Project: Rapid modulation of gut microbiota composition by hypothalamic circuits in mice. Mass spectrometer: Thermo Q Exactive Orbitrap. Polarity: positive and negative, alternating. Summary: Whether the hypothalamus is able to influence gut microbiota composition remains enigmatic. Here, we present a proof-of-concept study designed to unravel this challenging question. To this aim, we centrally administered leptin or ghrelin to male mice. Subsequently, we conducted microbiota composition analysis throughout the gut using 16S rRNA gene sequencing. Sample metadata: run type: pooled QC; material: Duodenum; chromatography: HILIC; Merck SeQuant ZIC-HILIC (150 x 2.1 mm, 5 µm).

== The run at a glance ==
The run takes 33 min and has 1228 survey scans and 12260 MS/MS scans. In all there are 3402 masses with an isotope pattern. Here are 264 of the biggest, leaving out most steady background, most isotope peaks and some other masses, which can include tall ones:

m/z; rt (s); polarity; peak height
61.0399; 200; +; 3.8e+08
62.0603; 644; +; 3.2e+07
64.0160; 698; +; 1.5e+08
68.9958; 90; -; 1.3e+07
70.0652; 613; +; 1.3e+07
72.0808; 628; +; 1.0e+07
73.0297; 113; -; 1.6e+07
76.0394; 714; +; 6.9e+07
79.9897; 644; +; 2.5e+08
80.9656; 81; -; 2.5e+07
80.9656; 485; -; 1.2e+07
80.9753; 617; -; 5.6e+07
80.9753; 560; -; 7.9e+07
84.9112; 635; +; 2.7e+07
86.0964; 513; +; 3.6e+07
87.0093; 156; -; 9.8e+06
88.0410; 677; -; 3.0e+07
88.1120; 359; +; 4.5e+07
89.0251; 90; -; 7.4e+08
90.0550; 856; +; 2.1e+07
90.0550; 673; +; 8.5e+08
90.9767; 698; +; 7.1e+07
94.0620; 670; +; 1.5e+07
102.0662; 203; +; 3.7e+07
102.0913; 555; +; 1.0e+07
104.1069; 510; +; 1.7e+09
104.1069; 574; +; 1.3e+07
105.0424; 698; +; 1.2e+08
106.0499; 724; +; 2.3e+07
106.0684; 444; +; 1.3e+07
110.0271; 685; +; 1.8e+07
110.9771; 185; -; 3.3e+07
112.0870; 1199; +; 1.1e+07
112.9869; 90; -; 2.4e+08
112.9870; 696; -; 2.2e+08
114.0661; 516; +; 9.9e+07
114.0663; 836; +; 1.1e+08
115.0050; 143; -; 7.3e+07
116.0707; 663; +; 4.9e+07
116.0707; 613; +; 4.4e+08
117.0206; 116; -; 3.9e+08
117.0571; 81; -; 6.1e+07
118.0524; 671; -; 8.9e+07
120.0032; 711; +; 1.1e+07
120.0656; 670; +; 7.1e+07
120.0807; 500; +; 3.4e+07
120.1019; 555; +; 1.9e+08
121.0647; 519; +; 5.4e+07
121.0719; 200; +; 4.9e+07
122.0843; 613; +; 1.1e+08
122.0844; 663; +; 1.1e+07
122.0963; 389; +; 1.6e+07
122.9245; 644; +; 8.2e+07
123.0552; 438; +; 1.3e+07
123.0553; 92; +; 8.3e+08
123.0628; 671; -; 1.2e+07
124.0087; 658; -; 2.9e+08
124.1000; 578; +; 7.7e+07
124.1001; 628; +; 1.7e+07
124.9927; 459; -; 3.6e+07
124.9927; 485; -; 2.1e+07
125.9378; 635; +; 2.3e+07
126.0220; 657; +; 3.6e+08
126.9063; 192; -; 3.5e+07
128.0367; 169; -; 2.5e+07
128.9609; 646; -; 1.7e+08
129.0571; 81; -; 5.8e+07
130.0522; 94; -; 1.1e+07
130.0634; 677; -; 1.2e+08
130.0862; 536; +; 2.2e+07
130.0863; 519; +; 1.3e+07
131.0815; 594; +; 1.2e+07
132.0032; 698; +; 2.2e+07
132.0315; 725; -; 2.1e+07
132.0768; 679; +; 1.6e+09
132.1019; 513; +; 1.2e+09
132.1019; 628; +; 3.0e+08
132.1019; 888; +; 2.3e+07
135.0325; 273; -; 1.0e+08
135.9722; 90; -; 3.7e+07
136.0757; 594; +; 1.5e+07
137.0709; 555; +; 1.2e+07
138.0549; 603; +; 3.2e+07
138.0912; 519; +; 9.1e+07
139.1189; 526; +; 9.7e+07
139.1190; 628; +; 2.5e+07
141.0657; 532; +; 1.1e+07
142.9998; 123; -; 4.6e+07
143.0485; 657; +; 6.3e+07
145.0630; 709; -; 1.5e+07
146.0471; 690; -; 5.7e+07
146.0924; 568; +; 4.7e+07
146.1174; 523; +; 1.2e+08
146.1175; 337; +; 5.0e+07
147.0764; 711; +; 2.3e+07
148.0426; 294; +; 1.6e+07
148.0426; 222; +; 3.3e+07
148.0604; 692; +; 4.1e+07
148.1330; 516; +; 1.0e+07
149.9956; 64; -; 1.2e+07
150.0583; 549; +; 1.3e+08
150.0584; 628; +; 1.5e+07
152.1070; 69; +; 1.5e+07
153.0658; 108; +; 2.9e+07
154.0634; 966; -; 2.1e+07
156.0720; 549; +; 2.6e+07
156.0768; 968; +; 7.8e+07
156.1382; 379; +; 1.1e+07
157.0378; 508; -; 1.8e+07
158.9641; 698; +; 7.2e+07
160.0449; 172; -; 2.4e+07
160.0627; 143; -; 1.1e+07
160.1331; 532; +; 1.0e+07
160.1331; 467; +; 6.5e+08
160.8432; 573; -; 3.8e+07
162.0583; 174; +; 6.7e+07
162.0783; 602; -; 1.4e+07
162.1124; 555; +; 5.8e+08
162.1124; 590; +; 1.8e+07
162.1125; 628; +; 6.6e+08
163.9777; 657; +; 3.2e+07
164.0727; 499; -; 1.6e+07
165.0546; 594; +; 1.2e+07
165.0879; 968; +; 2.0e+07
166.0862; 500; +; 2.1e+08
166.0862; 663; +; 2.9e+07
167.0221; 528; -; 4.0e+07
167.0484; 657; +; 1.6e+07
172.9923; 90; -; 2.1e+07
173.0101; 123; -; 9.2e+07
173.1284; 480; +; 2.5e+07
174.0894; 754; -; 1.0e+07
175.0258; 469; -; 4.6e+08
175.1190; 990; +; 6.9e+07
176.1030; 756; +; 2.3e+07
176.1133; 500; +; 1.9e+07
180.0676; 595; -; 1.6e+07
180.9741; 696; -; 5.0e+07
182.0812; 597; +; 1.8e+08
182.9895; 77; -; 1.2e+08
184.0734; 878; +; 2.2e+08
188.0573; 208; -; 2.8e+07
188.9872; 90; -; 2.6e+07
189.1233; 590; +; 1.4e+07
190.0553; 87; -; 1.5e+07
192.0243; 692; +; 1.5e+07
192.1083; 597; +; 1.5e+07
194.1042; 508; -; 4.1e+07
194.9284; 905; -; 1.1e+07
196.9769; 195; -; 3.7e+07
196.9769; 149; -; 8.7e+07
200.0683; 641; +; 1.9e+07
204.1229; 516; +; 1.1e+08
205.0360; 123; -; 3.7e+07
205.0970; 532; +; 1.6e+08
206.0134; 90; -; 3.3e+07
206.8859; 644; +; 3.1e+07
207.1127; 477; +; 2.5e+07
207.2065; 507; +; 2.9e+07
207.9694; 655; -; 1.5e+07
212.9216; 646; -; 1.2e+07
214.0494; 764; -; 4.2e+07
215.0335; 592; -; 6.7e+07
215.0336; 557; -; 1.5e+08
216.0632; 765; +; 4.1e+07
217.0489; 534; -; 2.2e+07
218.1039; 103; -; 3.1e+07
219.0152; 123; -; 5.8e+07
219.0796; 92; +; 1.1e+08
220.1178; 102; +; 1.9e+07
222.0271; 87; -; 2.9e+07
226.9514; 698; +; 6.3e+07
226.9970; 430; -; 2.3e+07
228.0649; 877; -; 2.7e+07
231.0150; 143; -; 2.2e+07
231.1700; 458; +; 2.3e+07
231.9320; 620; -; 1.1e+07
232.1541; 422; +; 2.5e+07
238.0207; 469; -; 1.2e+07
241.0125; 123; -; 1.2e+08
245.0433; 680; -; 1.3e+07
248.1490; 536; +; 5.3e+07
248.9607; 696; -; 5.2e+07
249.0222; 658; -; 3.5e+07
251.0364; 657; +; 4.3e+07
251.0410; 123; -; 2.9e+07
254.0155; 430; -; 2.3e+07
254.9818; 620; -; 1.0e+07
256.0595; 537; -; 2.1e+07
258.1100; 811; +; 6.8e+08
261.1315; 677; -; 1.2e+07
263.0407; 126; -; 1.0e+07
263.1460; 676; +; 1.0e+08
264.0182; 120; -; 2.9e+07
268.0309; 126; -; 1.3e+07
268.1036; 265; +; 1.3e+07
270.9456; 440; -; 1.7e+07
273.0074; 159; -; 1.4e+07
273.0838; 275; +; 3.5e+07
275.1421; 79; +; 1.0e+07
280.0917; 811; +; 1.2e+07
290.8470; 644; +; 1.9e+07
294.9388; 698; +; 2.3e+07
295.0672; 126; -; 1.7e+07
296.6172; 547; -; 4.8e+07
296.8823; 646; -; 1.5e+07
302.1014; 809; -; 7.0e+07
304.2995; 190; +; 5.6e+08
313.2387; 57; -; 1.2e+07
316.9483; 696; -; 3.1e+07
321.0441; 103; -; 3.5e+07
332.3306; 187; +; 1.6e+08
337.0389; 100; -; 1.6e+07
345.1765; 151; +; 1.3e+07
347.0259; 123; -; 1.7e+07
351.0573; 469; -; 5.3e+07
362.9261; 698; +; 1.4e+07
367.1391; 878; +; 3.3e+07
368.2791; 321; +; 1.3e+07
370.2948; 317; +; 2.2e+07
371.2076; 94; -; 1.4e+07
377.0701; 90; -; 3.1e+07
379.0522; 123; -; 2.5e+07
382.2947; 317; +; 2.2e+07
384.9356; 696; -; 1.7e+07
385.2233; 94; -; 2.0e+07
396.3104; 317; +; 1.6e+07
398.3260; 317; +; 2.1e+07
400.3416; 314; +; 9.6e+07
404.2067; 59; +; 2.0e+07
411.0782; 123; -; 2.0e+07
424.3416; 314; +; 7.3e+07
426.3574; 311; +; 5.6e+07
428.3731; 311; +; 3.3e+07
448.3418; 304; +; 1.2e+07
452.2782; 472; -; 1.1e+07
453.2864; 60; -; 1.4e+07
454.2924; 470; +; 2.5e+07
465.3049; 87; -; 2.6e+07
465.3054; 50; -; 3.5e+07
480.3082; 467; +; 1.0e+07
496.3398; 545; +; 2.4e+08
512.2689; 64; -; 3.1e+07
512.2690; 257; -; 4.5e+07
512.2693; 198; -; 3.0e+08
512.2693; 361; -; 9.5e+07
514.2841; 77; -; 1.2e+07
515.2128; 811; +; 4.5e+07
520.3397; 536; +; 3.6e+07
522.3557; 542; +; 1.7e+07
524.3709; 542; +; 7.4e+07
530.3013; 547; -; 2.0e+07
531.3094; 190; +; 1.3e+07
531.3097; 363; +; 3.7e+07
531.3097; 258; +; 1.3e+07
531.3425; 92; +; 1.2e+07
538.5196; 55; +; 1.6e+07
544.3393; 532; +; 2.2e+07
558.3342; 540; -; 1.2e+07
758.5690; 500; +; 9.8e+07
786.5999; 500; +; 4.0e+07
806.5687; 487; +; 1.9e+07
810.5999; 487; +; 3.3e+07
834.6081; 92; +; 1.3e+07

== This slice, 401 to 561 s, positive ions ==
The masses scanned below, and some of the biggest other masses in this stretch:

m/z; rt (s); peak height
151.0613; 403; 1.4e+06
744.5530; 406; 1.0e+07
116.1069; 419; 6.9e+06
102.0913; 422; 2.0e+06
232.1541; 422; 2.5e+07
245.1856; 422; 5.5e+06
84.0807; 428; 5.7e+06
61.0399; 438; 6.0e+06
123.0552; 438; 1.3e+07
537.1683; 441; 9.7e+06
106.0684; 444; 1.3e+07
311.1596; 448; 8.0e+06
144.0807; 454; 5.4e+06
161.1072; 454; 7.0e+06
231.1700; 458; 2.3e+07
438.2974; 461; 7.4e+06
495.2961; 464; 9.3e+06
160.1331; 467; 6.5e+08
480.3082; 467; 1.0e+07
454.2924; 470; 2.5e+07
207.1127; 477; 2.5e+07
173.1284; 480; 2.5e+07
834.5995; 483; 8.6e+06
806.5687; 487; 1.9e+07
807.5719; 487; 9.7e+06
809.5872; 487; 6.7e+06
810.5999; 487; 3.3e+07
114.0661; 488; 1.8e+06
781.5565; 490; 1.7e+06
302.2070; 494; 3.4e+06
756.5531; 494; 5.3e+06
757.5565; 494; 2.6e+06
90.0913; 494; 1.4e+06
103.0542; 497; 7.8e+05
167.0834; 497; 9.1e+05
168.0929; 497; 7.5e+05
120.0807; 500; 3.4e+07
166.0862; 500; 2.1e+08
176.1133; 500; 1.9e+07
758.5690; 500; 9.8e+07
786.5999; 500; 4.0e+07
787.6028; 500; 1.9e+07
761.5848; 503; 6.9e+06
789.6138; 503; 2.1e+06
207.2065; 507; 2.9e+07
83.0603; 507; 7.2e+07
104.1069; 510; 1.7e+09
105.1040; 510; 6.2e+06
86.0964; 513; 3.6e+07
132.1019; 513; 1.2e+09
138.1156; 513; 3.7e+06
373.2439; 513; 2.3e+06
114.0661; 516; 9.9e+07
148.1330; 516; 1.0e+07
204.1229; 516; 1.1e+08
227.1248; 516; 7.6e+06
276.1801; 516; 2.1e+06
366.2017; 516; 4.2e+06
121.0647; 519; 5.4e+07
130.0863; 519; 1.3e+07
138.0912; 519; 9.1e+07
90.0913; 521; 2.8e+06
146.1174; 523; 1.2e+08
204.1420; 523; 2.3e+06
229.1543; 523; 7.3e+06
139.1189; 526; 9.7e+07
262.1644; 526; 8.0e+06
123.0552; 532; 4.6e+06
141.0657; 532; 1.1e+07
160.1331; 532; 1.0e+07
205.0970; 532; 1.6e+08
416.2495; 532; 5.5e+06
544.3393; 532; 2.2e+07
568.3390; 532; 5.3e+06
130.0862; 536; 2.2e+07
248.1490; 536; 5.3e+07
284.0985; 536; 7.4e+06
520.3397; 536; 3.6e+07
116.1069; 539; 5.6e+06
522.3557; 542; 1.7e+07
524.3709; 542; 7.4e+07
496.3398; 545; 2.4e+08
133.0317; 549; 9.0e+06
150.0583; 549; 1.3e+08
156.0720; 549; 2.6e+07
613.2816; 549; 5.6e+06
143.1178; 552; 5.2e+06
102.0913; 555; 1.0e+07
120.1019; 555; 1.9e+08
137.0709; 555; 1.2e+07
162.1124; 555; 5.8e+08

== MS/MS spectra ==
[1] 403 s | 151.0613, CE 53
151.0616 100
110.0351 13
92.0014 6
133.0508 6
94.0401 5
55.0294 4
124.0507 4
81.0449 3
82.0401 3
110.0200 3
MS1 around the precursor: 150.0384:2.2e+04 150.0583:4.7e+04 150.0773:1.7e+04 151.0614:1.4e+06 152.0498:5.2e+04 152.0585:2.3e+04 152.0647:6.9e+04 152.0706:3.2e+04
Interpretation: Ion formula C6H7N4O+; adduct and structure open. Class: Imidazopyrimidines.
Fragment ions:
- 55.0294 C2H3N2+ (loss of C4H4N2O)
- 81.0449 C4H5N2+ (loss of C2H2N2O)
- 82.0401 C3H4N3+ (loss of C3H3NO)
- 92.0014 C4N2O+•
- 94.0401 C4H4N3+ (loss of C2H3NO)
- 110.0351 C4H4N3O+ (loss of C2H3N)
- 124.0507 C5H6N3O+ (loss of HCN)
- 133.0508 C6H5N4+ (loss of H2O)
- 151.0616 precursor

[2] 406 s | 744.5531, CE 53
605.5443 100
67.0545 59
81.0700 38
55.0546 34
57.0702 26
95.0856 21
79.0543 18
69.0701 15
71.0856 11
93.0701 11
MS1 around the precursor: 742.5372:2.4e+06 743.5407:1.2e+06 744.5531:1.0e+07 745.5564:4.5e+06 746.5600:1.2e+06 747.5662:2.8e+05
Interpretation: Ion formula C41H79NO8P+; adduct and structure open. Class: Glycerophospholipids.
Fragment ions:
- 55.0546 C4H7+
- 57.0702 C4H9+
- 67.0545 C5H7+
- 69.0701 C5H9+
- 71.0856 C5H11+
- 79.0543 C6H7+
- 81.0700 C6H9+
- 93.0701 C7H9+
- 95.0856 C7H11+

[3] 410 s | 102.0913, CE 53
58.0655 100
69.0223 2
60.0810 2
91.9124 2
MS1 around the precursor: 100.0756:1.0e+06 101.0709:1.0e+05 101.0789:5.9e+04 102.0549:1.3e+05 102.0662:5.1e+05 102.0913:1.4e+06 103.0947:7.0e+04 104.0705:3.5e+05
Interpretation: Ion formula C5H12NO+; adduct and structure open.
Fragment ions:
- 58.0655 C3H8N+ (loss of C2H4O)

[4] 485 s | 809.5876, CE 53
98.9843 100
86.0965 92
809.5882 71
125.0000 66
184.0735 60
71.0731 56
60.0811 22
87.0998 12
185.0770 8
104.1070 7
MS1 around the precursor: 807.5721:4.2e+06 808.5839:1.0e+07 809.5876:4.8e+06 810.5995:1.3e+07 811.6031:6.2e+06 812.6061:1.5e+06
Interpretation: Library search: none. No confident formula. By mass alone: 104.1070 C5H14NO+, 86.0965 C5H12N+, 60.0811 C3H10N+.

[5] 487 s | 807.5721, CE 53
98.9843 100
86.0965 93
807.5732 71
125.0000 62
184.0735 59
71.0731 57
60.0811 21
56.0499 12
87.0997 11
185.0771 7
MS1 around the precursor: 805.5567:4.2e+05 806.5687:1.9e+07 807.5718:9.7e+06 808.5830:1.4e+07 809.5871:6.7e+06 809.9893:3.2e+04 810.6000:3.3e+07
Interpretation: Likely the lipid PC 38:6 (C46H80NO8P, [M+H]+). What was isolated is the M+1 isotope of that ion.

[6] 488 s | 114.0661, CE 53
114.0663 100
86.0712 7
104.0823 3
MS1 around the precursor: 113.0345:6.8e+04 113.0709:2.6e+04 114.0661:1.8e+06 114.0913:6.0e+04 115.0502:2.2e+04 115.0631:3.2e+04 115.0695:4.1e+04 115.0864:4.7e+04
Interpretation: [M+H]+ of C4H7N3O; a weak lead is Creatinine, CN1CC(=O)NC1=N or something close to it.
Candidates, with the chance of each:
- Creatinine, CN1CC(=O)NC1=N as [M+H]+: 27%
- Creatine, CN(CC(=O)O)C(=N)N as [M+H-H2O]+: 12%
- other: 61%
Fragment ions:
- 86.0712 C3H8N3+ (loss of CO)
- 114.0663 precursor

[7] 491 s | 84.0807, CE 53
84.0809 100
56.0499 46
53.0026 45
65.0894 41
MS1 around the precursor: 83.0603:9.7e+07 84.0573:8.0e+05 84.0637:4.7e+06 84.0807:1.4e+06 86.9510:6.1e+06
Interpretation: Ion C5H10N+, likely [M+H]+ of C5H9N; structure open. The spectrum may be mixed.

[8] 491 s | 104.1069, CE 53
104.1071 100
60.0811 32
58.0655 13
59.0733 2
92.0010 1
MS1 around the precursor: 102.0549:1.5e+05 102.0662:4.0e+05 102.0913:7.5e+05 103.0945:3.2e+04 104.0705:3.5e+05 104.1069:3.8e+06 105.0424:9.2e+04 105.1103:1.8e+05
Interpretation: [M]+ of C5H14NO; best candidate, uncertain: Choline, C[N+](C)(C)CCO. Class: Organonitrogen compounds.
Candidates for C5H14NO [M]+, with the chance of each:
- Choline, C[N+](C)(C)CCO: 66%
- other: 34%
Fragment ions:
- 58.0655 C3H8N+ (loss of C2H6O)
- 60.0811 C3H10N+ (loss of C2H4O)
- 104.1071 precursor

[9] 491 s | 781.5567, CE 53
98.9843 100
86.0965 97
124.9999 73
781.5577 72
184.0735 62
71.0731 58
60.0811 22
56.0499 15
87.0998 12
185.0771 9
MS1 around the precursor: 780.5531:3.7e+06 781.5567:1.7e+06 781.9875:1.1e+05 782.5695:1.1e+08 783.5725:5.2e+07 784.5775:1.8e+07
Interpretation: Ion formula C44H79NO8P+; adduct and structure open. Class: Glycerophospholipids. What was isolated is the M+1 isotope of that ion.

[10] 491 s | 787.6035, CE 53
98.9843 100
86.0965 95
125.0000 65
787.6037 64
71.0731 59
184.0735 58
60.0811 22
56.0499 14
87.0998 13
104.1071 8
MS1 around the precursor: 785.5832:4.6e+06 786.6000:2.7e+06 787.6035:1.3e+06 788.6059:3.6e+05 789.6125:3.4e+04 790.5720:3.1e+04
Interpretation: Ion formula C44H85NO8P+; adduct and structure open. Class: Glycerophospholipids. What was isolated is the M+1 isotope of that ion.

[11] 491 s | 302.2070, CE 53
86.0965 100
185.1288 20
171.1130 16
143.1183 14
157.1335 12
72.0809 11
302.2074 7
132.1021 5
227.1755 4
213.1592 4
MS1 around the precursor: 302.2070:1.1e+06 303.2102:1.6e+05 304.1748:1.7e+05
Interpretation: [M+H]+ of C14H27N3O4; a weak lead is Ala-Ile-Val, CCC(C)C(NC(=O)C(C)N)C(=O)NC(C(=O)O)C(C)C or something close to it.
Fragment ions:
- 72.0809 C4H10N+
- 86.0965 C5H12N+
- 132.1021 C6H14NO2+ (loss of C8H14N2O2)
- 143.1183 C7H15N2O+ (loss of C7H13NO3)
- 157.1335 C8H17N2O+ (loss of C6H11NO3)
- 171.1130 C8H15N2O2+ (loss of C6H13NO2)
- 185.1288 C9H17N2O2+ (loss of C5H11NO2)
- 213.1592 C11H21N2O2+ (loss of C3H7NO2)
- 227.1755 C12H23N2O2+ (loss of C2H5NO2)
- 302.2074 precursor

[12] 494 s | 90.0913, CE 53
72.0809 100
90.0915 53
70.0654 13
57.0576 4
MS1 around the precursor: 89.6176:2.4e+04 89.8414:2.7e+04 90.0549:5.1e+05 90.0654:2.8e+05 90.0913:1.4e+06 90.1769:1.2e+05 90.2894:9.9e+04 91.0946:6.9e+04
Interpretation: Likely Dimethylethanolamine, CN(C)CCO (C4H11NO, [M+H]+).
Candidates for C4H11NO [M+H]+, with the chance of each:
- Dimethylethanolamine, CN(C)CCO: 77%
- other: 23%
Fragment ions:
- 72.0809 C4H10N+ (loss of H2O)
- 90.0915 precursor

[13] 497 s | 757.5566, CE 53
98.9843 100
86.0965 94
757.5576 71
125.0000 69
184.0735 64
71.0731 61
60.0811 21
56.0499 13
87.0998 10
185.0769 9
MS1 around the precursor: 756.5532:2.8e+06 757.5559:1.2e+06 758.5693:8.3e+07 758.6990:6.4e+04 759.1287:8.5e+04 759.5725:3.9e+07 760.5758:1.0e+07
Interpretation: Lipid PC 34:3 (C42H78NO8P, [M+H]+); chains and positions are not fixed. What was isolated is the M+1 isotope of that ion.

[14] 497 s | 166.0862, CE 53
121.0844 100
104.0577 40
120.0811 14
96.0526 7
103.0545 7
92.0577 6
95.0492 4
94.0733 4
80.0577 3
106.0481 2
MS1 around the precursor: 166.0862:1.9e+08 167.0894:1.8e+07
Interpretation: Ion formula C9H12NO2+; adduct and structure open. Much of the strong signal is not assigned to this ion.

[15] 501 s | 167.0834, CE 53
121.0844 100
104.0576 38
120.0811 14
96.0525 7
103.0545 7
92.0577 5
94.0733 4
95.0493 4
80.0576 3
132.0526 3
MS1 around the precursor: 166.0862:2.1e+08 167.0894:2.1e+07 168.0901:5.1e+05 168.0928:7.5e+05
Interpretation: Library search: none. No confident formula. By mass alone: 120.0811 C8H10N+, 103.0545 C8H7+. The spectrum may be mixed.

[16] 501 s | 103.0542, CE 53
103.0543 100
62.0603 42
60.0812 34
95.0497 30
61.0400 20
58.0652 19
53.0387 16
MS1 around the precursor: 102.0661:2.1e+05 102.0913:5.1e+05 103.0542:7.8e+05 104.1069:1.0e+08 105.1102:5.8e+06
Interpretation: Ion formula C8H7+; adduct and structure open. A better scan would help confirm this. Much of the strong signal is not assigned to this ion.

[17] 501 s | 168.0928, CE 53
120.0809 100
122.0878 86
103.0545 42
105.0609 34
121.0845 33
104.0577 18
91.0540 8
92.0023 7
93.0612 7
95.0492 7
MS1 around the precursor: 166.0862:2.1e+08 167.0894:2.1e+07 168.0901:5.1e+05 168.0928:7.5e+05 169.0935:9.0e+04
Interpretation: Ion formula C9H12NO2+; adduct and structure open. What was isolated is the M+2 isotope of that ion.

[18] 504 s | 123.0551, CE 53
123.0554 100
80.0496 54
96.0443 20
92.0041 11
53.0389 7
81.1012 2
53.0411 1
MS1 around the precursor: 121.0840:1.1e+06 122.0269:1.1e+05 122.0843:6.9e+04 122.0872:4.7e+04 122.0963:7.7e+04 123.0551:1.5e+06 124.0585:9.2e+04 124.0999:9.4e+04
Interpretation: Likely Nicotinamide, NC(=O)c1cccnc1 (C6H6N2O, [M+H]+). Class: Pyridines and derivatives.
Candidates for C6H6N2O [M+H]+, with the chance of each:
- Nicotinamide, NC(=O)c1cccnc1: 89%
- Isonicotinamide, NC(=O)c1ccncc1: 4%
- other: 7%
Fragment ions:
- 53.0389 C4H5+ (loss of C2H2N2O)
- 80.0496 C5H6N+ (loss of HNCO)
- 96.0443 C5H6NO+ (loss of HCN)
- 123.0554 precursor

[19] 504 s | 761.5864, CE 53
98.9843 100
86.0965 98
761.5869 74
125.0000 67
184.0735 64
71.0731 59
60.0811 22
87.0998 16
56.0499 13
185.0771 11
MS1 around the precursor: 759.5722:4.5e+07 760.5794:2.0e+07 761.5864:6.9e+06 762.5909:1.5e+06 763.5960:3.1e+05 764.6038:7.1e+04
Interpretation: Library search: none. No confident formula. By mass alone: 86.0965 C5H12N+, 60.0811 C3H10N+, 56.0499 C3H6N+.

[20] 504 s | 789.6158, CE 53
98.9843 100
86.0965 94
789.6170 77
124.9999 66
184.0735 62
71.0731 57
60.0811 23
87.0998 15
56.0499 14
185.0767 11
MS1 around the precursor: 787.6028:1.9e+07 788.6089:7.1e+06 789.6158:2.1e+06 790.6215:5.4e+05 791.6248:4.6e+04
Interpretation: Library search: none. No confident formula. By mass alone: 86.0965 C5H12N+, 60.0811 C3H10N+, 56.0499 C3H6N+.

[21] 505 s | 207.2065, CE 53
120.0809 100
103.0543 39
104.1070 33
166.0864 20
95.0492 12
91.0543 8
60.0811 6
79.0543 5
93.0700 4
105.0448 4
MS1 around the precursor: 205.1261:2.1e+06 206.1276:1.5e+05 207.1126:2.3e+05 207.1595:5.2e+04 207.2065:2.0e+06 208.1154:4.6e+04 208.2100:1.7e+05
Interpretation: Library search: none. No confident formula. By mass alone: 104.1070 C5H14NO+, 60.0811 C3H10N+.

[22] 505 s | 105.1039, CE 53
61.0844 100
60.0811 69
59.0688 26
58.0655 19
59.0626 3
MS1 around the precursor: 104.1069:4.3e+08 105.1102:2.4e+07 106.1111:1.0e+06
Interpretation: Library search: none. No confident formula. By mass alone: 60.0811 C3H10N+, 58.0655 C3H8N+. The spectrum may be mixed.

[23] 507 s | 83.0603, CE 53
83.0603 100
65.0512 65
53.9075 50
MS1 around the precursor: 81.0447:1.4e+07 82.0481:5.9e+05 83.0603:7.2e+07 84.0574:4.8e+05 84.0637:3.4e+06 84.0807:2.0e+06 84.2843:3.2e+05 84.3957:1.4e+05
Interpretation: Ion formula C4H7N2+; adduct and structure open. A better scan would help confirm this.

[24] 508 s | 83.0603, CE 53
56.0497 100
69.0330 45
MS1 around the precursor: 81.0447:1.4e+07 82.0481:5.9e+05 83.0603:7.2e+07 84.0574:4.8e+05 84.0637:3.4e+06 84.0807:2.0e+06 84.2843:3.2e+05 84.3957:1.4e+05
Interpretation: Ion C4H7N2+, likely [M+H]+ of C4H6N2; structure open. A better scan would help confirm this.
Candidates for C4H6N2 [M+H]+, with the chance of each:
- Fomepizole, Cc1cn[nH]c1: 19%
- 1-Methylimidazole, Cn1ccnc1: 5%
- other: 76%
Fragment ions:
- 56.0497 C3H6N+ (loss of HCN)

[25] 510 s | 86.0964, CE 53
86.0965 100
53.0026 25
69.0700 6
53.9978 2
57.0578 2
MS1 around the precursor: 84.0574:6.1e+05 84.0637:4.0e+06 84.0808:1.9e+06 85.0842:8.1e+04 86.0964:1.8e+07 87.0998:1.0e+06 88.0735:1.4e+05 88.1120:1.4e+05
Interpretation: Ion formula C5H12N+; adduct and structure open.

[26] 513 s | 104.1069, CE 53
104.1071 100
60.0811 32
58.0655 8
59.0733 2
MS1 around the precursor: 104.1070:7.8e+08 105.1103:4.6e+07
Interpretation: [M]+ of C5H14NO; best candidate, uncertain: Choline, C[N+](C)(C)CCO.
Candidates for C5H14NO [M]+, with the chance of each:
- Choline, C[N+](C)(C)CCO: 66%
- other: 34%
Fragment ions:
- 58.0655 C3H8N+ (loss of C2H6O)
- 60.0811 C3H10N+ (loss of C2H4O)
- 104.1071 precursor

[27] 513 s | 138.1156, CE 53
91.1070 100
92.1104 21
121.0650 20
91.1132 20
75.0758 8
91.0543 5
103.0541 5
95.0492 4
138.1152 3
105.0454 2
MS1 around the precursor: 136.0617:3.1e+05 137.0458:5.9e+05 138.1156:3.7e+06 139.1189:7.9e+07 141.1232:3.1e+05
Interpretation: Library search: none. No confident formula.

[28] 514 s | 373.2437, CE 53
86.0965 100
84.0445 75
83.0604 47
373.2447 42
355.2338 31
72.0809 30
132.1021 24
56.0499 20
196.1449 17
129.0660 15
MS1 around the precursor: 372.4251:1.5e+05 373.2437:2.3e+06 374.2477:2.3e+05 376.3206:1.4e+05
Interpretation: Ion C17H33N4O5+, likely [M+H]+ of C17H32N4O5; structure open.
Candidates for C17H32N4O5 [M+H]+, with the chance of each:
- Gln-Ile-Leu, CCC(C)C(NC(=O)C(N)CCC(N)=O)C(=O)NC(CC(C)C)C(=O)O: 8%
- Gln-Leu-Ile, CCC(C)C(NC(=O)C(CC(C)C)NC(=O)C(N)CCC(N)=O)C(=O)O: 5%
- Gln-Leu-Leu, CC(C)CC(NC(=O)C(CC(C)C)NC(=O)C(N)CCC(N)=O)C(=O)O: 5%
- other: 82%
Fragment ions:
- 56.0499 C3H6N+
- 72.0809 C4H10N+
- 83.0604 C4H7N2+
- 84.0445 C4H6NO+
- 86.0965 C5H12N+
- 129.0660 C5H9N2O2+
- 132.1021 C6H14NO2+
- 196.1449 C10H18N3O+ (loss of C7H15NO4)
- 355.2338 C17H31N4O4+ (loss of H2O)
- 373.2447 precursor

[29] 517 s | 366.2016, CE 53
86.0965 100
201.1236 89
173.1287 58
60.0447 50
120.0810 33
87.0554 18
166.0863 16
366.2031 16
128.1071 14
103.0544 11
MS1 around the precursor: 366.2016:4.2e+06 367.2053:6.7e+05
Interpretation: [M+H]+ of C18H27N3O5; a weak lead is Ser-Leu-Phe, CC(C)CC(NC(=O)C(N)CO)C(=O)NC(Cc1ccccc1)C(=O)O or something close to it. Class: Polypeptides.
Candidates for C18H27N3O5 [M+H]+, with the chance of each:
- Ser-Leu-Phe, CC(C)CC(NC(=O)C(N)CO)C(=O)NC(Cc1ccccc1)C(=O)O: 26%
- Ser-Ile-Phe, CCC(C)C(NC(=O)C(N)CO)C(=O)NC(Cc1ccccc1)C(=O)O: 7%
- other: 67%
Fragment ions:
- 60.0447 C2H6NO+
- 86.0965 C5H12N+
- 87.0554 C3H7N2O+
- 103.0544 C8H7+
- 120.0810 C8H10N+
- 128.1071 C7H14NO+
- 166.0863 C9H12NO2+
- 173.1287 C8H17N2O2+ (loss of C10H11NO3)
- 201.1236 C9H17N2O3+ (loss of C9H11NO2)
- 366.2031 precursor

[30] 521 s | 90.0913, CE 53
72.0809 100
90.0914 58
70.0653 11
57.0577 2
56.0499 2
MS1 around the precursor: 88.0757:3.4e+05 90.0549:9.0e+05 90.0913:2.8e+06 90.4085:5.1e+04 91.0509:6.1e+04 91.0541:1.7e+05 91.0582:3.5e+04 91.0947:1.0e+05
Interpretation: Likely Dimethylethanolamine, CN(C)CCO (C4H11NO, [M+H]+). Class: Organonitrogen compounds.
Candidates for C4H11NO [M+H]+, with the chance of each:
- Dimethylethanolamine, CN(C)CCO: 77%
- other: 23%
Fragment ions:
- 72.0809 C4H10N+ (loss of H2O)
- 90.0914 precursor

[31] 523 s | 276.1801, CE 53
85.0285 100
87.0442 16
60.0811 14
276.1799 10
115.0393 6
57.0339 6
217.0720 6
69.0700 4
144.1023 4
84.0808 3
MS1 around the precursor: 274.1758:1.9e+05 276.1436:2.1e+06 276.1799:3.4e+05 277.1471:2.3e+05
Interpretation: Likely the lipid CAR 6:0;O (C13H25NO5, [M+H]+). The spectrum may be mixed.
Fragment ions:
- 57.0339 C3H5O+
- 60.0811 C3H10N+
- 69.0700 C5H9+
- 85.0285 C4H5O2+ (loss of C9H21NO3)
- 87.0442 C4H7O2+ (loss of C9H19NO3)
- 115.0393 C5H7O3+ (loss of C8H19NO2)
- 276.1799 precursor

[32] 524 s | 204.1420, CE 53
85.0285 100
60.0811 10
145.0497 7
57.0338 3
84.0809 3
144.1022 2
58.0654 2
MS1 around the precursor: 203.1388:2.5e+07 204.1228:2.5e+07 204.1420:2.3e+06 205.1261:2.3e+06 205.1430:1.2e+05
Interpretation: Best ion formula, uncertain: C9H19N2O3+. What was isolated is the M+1 isotope of that ion. The spectrum may be mixed.

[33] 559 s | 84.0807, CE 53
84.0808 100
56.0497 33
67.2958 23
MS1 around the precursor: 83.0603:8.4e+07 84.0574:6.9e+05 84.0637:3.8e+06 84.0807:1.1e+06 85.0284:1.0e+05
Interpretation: Ion formula C5H10N+; adduct and structure open. A better scan would help confirm this. The spectrum may be mixed.
Fragment ions:
- 56.0497 C3H6N+ (loss of C2H4)
- 84.0808 precursor

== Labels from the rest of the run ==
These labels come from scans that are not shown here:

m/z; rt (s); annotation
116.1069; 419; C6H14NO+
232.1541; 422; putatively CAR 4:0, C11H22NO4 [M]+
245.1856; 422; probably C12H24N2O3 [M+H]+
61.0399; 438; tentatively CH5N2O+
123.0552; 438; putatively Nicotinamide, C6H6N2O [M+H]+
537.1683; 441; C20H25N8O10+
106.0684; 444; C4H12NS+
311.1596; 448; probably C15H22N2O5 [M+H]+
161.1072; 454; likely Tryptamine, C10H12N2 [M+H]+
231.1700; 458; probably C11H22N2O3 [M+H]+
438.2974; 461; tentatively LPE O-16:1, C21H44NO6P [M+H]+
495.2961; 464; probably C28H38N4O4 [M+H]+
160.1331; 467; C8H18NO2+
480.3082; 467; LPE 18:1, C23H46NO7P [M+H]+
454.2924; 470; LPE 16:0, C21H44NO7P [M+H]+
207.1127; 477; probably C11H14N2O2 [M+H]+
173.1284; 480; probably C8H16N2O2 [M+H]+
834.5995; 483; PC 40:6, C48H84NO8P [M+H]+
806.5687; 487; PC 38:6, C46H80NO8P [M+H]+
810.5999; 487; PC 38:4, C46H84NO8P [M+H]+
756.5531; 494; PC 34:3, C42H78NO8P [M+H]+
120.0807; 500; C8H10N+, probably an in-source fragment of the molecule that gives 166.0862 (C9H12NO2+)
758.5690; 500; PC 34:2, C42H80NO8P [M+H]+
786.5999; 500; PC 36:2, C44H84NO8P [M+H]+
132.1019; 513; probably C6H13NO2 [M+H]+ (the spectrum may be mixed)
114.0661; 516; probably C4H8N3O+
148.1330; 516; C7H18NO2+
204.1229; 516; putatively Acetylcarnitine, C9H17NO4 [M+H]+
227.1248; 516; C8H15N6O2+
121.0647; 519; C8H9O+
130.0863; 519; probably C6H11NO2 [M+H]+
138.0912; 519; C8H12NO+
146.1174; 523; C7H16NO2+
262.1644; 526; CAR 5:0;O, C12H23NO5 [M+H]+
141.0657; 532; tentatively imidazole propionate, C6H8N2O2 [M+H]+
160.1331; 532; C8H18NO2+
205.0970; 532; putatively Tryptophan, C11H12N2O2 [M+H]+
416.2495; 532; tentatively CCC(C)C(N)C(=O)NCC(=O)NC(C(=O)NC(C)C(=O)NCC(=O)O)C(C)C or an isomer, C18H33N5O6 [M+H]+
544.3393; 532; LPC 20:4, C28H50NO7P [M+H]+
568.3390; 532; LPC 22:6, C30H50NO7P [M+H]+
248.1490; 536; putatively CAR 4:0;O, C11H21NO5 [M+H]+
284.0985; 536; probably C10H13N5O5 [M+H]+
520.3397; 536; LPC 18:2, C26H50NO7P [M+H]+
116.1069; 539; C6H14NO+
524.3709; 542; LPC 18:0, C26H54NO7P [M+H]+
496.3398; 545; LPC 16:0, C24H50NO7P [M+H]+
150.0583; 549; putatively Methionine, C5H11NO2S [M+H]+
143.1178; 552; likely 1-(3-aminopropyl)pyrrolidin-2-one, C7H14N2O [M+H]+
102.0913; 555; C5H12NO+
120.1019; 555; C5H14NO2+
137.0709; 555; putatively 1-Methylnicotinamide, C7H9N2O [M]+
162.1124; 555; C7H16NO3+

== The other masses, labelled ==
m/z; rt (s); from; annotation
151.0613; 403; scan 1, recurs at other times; C6H7N4O+ (perhaps background, or a peak's tail)
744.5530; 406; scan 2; C41H79NO8P+
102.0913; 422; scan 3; C5H12NO+
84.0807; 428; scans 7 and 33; probably C5H9N [M+H]+ (the spectrum may be mixed)
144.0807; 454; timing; probably [M+H-NH3]+ of the molecule that gives 161.1072 (likely Tryptamine)
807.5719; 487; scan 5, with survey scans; probably an isotope peak of 806.5687
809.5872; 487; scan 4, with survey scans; probably an isotope peak of 808.5833
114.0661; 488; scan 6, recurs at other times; tentatively Creatinine or an isomer, C4H7N3O [M+H]+ (perhaps background, or a peak's tail)
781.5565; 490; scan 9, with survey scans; probably an isotope peak of 780.5530
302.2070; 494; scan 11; tentatively Ala-Ile-Val or an isomer, C14H27N3O4 [M+H]+
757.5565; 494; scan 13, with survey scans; probably an isotope peak of 756.5531
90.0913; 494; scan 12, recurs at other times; likely Dimethylethanolamine, C4H11NO [M+H]+ (perhaps background, or a peak's tail)
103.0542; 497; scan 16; probably C8H7+ (the spectrum may be mixed)
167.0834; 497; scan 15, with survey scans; probably an isotope peak of 166.0862
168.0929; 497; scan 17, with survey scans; probably an isotope peak of 166.0862
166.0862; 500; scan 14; probably C9H12NO2+ (the spectrum may be mixed)
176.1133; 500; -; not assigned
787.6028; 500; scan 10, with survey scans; probably an isotope peak of 786.5999
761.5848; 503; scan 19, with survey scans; probably an isotope peak of 758.5690
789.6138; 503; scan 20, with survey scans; probably an isotope peak of 786.5999
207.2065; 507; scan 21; not assigned
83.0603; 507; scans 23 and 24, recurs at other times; probably C4H6N2 [M+H]+ (perhaps background, or a peak's tail)
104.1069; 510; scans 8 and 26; tentatively Choline, C5H14NO [M]+
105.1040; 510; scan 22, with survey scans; probably an isotope peak of 104.1069
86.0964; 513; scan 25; probably C5H12N+
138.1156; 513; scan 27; not assigned
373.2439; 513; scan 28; probably C17H32N4O5 [M+H]+
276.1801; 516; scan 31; likely CAR 6:0;O, C13H25NO5 [M+H]+ (the spectrum may be mixed)
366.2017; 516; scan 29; tentatively Ser-Leu-Phe or an isomer, C18H27N3O5 [M+H]+
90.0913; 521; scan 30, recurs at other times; likely Dimethylethanolamine, C4H11NO [M+H]+ (perhaps background, or a peak's tail)
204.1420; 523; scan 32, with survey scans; probably an isotope peak of 203.1389
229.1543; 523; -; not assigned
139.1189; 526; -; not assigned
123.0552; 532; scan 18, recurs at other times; likely Nicotinamide, C6H6N2O [M+H]+ (perhaps background, or a peak's tail)
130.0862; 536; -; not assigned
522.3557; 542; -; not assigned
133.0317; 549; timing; probably [M+H-NH3]+ of the molecule that gives 150.0583 (putatively Methionine)
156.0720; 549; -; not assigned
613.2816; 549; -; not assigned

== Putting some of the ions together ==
- At 454 s, 2 masses probably come from one molecule, likely Tryptamine (C10H12N2): 161.1072 [M+H]+ and 144.0807 [M+H-NH3]+.
- At 549 s, 2 masses probably come from one molecule, putatively Methionine (C5H11NO2S): 150.0583 [M+H]+ and 133.0317 [M+H-NH3]+.